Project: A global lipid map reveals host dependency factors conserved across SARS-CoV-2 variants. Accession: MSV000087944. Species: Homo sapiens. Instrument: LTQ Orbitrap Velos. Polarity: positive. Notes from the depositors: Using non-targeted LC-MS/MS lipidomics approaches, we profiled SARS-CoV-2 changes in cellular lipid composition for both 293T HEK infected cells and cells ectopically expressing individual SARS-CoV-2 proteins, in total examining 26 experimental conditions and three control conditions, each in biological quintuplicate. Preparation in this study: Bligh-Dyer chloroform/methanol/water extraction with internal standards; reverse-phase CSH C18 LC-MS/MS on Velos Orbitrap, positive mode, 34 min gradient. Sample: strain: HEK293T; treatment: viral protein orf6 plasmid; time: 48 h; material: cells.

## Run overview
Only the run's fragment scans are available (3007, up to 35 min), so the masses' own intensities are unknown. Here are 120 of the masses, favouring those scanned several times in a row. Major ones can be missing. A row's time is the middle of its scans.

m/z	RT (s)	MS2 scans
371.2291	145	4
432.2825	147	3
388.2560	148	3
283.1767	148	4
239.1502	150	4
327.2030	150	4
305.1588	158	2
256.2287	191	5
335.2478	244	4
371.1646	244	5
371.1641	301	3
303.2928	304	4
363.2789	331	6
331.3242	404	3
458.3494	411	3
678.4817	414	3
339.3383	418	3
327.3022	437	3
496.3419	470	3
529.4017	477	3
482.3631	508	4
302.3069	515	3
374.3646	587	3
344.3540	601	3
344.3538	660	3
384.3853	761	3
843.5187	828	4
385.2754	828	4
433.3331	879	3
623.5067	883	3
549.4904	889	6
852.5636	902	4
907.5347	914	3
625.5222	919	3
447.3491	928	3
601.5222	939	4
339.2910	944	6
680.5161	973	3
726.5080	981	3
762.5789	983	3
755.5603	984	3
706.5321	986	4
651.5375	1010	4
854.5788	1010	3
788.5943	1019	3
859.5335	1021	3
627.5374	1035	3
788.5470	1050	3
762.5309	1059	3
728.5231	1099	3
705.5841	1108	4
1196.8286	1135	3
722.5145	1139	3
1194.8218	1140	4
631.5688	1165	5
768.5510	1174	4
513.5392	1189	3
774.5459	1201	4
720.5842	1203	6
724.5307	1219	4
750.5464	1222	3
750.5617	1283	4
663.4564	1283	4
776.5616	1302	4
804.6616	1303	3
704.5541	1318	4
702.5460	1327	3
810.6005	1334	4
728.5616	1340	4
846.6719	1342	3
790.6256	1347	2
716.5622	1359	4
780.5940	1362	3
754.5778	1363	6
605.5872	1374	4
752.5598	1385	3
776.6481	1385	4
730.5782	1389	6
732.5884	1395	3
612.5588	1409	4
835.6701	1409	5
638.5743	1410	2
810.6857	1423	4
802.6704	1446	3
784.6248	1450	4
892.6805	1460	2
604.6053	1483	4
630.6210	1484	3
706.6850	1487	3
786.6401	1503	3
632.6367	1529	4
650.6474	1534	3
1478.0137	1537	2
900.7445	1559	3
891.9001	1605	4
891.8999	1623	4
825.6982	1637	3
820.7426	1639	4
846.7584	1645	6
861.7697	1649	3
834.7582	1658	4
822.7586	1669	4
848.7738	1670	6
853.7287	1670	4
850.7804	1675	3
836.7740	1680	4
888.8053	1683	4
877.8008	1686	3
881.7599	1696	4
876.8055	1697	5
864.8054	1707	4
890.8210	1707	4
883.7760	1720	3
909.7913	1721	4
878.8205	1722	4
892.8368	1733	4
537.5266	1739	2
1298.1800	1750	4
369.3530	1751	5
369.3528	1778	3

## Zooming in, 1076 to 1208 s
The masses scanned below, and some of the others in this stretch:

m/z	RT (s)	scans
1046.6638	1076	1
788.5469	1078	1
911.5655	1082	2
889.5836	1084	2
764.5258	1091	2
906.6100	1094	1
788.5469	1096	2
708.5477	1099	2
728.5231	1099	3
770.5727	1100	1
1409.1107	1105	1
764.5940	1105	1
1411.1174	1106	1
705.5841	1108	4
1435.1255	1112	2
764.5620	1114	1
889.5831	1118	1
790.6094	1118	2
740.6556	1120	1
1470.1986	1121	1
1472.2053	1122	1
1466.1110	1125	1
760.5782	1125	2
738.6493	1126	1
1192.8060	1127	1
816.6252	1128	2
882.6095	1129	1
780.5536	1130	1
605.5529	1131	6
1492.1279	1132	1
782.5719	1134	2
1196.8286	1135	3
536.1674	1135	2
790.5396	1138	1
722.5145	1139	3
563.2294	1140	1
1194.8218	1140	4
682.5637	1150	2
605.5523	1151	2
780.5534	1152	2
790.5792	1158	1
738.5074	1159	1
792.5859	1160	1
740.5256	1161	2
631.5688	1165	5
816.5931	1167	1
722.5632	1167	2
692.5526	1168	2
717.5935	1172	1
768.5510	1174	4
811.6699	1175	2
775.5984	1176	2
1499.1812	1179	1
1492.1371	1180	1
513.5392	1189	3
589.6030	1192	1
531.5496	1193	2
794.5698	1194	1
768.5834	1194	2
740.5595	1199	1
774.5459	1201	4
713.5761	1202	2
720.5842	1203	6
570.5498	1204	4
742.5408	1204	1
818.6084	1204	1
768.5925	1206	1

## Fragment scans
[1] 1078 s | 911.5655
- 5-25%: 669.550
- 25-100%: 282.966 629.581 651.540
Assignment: Ion C47H85NaO13P+, likely [M+Na]+ of C47H85O13P; structure open. This scan alone may not settle the call.
Peaks:
- 651.540 = C43H71O4+
- 669.550 = C43H73O5+

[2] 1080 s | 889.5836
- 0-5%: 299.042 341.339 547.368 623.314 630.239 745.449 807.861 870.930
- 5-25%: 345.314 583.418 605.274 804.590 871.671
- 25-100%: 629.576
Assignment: Appears at about the same time as scan 1, and together they fit one molecule, C47H85O13P, as [M+Na]+ there and [M+H]+ here. A weak lead: PI 38:3, C47H85O13P, [M+H]+. This scan alone may not settle the call.
Peaks:
- 605.274 = C28H46O12P+
- 629.576 = C38H77O6+

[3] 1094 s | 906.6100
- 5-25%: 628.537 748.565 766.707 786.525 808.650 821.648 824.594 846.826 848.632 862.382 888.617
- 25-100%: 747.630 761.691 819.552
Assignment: Best ion formula, uncertain: C47H89NO13P+. This scan alone may not settle the call.

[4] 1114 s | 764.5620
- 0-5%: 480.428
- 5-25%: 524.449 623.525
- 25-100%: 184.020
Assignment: Best ion formula, uncertain: C44H79NO7P+. This scan alone may not settle the call. Some main peaks are unassigned, so the spectrum may be mixed.

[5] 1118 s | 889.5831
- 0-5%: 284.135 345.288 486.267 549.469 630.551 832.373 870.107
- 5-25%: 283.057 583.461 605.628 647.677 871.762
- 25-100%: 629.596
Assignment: Best ion formula, uncertain: C47H86O13P+. This scan alone may not settle the call.

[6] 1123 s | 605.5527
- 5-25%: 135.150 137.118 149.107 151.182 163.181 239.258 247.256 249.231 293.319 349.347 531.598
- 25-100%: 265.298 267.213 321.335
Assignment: Best ion formula, uncertain: C39H73O4+. This scan alone may not settle the call. Some main peaks are unassigned, so the spectrum may be mixed.

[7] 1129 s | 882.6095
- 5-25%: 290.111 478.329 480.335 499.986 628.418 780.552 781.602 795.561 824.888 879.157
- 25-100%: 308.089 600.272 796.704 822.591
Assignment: Best ion formula, uncertain: C45H89NO13P+. Another ion of the same compound would help confirm this.

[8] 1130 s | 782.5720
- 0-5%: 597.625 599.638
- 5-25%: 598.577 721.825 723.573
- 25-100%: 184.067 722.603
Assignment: Best ion formula, uncertain: C44H81NO8P+. Some main peaks are unassigned, so the spectrum may be mixed.

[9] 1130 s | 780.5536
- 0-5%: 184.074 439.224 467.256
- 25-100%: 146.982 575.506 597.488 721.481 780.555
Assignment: Ion C42H80NNaO8P+, likely [M+Na]+ of C42H80NO8P; structure open. Class: Glycerophospholipids.
Peaks:
- 146.982 = C2H5NaO4P+
- 575.506 = C37H67O4+
- 721.481 = C39H71NaO8P+
- 780.555 = C42H80NNaO8P+ (precursor)

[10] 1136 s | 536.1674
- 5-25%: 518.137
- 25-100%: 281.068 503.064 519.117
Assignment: Reads as siloxane background ion. This scan alone may not settle the call.

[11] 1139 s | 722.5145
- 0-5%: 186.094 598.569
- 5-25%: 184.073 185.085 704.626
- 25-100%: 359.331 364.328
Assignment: Best ion formula, uncertain: C41H73NO7P+. This scan alone may not settle the call.

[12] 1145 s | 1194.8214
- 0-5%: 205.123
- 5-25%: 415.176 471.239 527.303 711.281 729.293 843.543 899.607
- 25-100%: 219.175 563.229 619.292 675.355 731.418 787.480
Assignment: Best ion formula, uncertain: C73H112NO12+.
Peaks:
- 205.123 = C13H17O2+
- 219.175 = C15H23O+
- 415.176 = C23H27O7+
- 471.239 = C27H35O7+
- 675.355 = C40H51O9+
- 729.293 = C41H45O12+
- 731.418 = C44H59O9+
- 787.480 = C48H67O9+
- 843.543 = C52H75O9+
- 899.607 = C56H83O9+

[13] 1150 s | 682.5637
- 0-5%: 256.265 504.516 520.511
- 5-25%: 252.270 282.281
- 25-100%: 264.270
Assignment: Likely the lipid HexCer 34:1;O2 (C40H77NO8, [M+H-H2O]+).
Peaks:
- 252.270 = C17H34N+
- 264.270 = C18H34N+
- 282.281 = C18H36NO+

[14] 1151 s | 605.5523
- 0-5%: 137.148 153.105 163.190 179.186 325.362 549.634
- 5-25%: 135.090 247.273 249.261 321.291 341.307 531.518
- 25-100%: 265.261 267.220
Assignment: Best ion formula, uncertain: C39H73O4+. Some main peaks are unassigned, so the spectrum may be mixed.

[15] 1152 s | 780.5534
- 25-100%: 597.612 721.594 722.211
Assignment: Best ion formula, uncertain: C42H80NNaO8P+. This scan alone may not settle the call. Some main peaks are unassigned, so the spectrum may be mixed.

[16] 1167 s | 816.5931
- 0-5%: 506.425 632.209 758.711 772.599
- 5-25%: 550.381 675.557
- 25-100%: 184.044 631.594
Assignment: Best ion formula, uncertain: C48H83NO7P+. This scan alone may not settle the call.
Peaks:
- 550.381 = C32H55O5P+•
- 631.594 = C41H77NO3+•

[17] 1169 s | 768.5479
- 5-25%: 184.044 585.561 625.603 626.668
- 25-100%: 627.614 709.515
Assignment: Best ion formula, uncertain: C43H77NO8P+. The selected precursor is its M+2 isotope peak.

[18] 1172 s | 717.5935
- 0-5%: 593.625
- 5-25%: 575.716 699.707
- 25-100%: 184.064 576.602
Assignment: Best ion formula, uncertain: C40H82N2O6P+. This scan alone may not settle the call.

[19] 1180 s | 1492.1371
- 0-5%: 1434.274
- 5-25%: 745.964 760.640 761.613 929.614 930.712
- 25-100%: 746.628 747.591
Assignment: Best ion formula, uncertain: C82H161N2O16P2+. Another ion of the same compound would help confirm this. Some main peaks are unassigned, so the spectrum may be mixed.

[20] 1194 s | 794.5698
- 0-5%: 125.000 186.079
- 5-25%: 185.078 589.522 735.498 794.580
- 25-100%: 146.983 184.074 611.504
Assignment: Best ion formula, uncertain: C43H82NNaO8P+. Class: Glycerophospholipids.
Peaks:
- 146.983 = C2H5NaO4P+
- 589.522 = C38H69O4+
- 735.498 = C40H73NaO8P+
- 794.580 = C43H82NNaO8P+ (precursor)

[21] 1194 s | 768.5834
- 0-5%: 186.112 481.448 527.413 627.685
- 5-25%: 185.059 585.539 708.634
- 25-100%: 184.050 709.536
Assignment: Best ion formula, uncertain: C44H81NO7P+. The selected precursor is its M+2 isotope peak.

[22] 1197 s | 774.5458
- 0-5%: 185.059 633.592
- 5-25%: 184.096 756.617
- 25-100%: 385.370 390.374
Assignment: Best ion formula, uncertain: C45H77NO7P+. This scan alone may not settle the call.
Peaks:
- 385.370 = C24H49O3+
- 390.374 = C26H48NO+

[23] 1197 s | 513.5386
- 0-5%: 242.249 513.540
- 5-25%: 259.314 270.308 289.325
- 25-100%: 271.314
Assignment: Reads as inorganic or metal-containing ion. This scan alone may not settle the call.

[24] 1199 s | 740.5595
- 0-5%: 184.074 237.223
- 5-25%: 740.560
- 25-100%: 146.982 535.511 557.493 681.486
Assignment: A weak lead: PC O-32:1, C40H80NO7P, [M+Na]+.
Peaks:
- 146.982 = C2H5NaO4P+
- 535.511 = C35H67O3+
- 557.493 = C35H66NaO3+
- 681.486 = C37H71NaO7P+
- 740.560 = C40H80NNaO7P+ (precursor)

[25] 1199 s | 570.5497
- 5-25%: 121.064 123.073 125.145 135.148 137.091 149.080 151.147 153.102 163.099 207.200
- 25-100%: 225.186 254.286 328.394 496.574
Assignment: Tentative formulas, best first: C35H72NO4+ 0.11. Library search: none.

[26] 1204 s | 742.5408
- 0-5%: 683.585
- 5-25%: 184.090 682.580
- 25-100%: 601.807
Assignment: Best ion formula, uncertain: C41H77NO8P+. Some main peaks are unassigned, so the spectrum may be mixed.

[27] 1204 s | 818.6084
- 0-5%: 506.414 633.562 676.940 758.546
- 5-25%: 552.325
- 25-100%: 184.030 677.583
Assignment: Best ion formula, uncertain: C48H85NO7P+. This scan alone may not settle the call.
Peaks:
- 184.030 = C8H9O3P+•
- 552.325 = C30H49O7P+•

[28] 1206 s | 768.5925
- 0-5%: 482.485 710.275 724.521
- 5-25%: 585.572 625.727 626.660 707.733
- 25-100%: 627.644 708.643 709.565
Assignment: Best ion formula, uncertain: C44H83NO7P+. This scan alone may not settle the call. Some main peaks are unassigned, so the spectrum may be mixed.

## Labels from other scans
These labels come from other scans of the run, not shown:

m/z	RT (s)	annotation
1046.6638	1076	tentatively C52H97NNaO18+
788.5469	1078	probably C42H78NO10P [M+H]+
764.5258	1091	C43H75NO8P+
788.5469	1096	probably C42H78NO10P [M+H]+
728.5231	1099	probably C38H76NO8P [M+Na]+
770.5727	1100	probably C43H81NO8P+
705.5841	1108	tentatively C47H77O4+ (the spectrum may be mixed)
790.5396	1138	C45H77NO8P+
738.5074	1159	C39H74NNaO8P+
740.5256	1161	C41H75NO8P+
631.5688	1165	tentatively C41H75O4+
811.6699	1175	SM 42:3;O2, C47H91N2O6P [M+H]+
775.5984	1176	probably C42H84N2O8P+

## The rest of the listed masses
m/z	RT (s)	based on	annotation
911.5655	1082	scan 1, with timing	probably [M+Na]+ of the molecule that gives 889.5836 (tentatively PI 38:3)
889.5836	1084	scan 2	tentatively PI 38:3, C47H85O13P [M+H]+
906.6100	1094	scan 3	tentatively C47H89NO13P+
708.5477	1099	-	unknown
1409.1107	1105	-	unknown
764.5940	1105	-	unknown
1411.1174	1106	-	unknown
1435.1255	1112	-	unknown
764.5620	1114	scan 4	tentatively C44H79NO7P+ (the spectrum may be mixed)
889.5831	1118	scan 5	tentatively C47H86O13P+
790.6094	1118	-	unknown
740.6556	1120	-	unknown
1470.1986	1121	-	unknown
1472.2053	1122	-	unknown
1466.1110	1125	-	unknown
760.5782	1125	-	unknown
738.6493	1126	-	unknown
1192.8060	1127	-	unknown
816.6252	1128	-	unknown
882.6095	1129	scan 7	tentatively C45H89NO13P+
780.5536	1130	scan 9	probably C42H80NO8P [M+Na]+
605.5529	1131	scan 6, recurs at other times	tentatively C39H73O4+ (the spectrum may be mixed) (perhaps background, or a peak's tail)
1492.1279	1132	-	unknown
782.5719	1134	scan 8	tentatively C44H81NO8P+ (the spectrum may be mixed)
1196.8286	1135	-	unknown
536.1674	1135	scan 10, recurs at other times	probably a siloxane background ion (perhaps background, or a peak's tail)
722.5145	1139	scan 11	tentatively C41H73NO7P+
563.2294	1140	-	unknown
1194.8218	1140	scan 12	tentatively C73H112NO12+
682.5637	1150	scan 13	likely HexCer 34:1;O2, C40H77NO8 [M+H-H2O]+
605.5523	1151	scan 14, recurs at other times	tentatively C39H73O4+ (the spectrum may be mixed) (perhaps background, or a peak's tail)
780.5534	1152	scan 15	tentatively C42H80NNaO8P+ (the spectrum may be mixed)
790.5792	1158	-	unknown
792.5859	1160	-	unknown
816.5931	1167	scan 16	tentatively C48H83NO7P+
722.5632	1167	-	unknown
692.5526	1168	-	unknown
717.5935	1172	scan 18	tentatively C40H82N2O6P+
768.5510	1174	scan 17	perhaps an isotope peak of C43H77NO8P+
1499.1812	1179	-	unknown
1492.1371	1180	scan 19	tentatively C82H161N2O16P2+ (the spectrum may be mixed)
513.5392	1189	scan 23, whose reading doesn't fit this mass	unknown
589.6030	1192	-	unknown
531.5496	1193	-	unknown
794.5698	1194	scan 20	tentatively C43H82NNaO8P+
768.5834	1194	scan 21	perhaps an isotope peak of C44H81NO7P+
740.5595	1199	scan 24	tentatively PC O-32:1, C40H80NO7P [M+Na]+
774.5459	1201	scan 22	tentatively C45H77NO7P+
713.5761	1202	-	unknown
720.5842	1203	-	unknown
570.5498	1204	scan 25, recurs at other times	unknown (perhaps background, or a peak's tail)
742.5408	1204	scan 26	tentatively C41H77NO8P+ (the spectrum may be mixed)
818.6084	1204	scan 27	tentatively C48H85NO7P+
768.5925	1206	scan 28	tentatively C44H83NO7P+ (the spectrum may be mixed)

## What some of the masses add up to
- At 1084 s, 2 masses probably come from one molecule, tentatively PI 38:3 (C47H85O13P): 889.5836 [M+H]+ and 911.5655 [M+Na]+.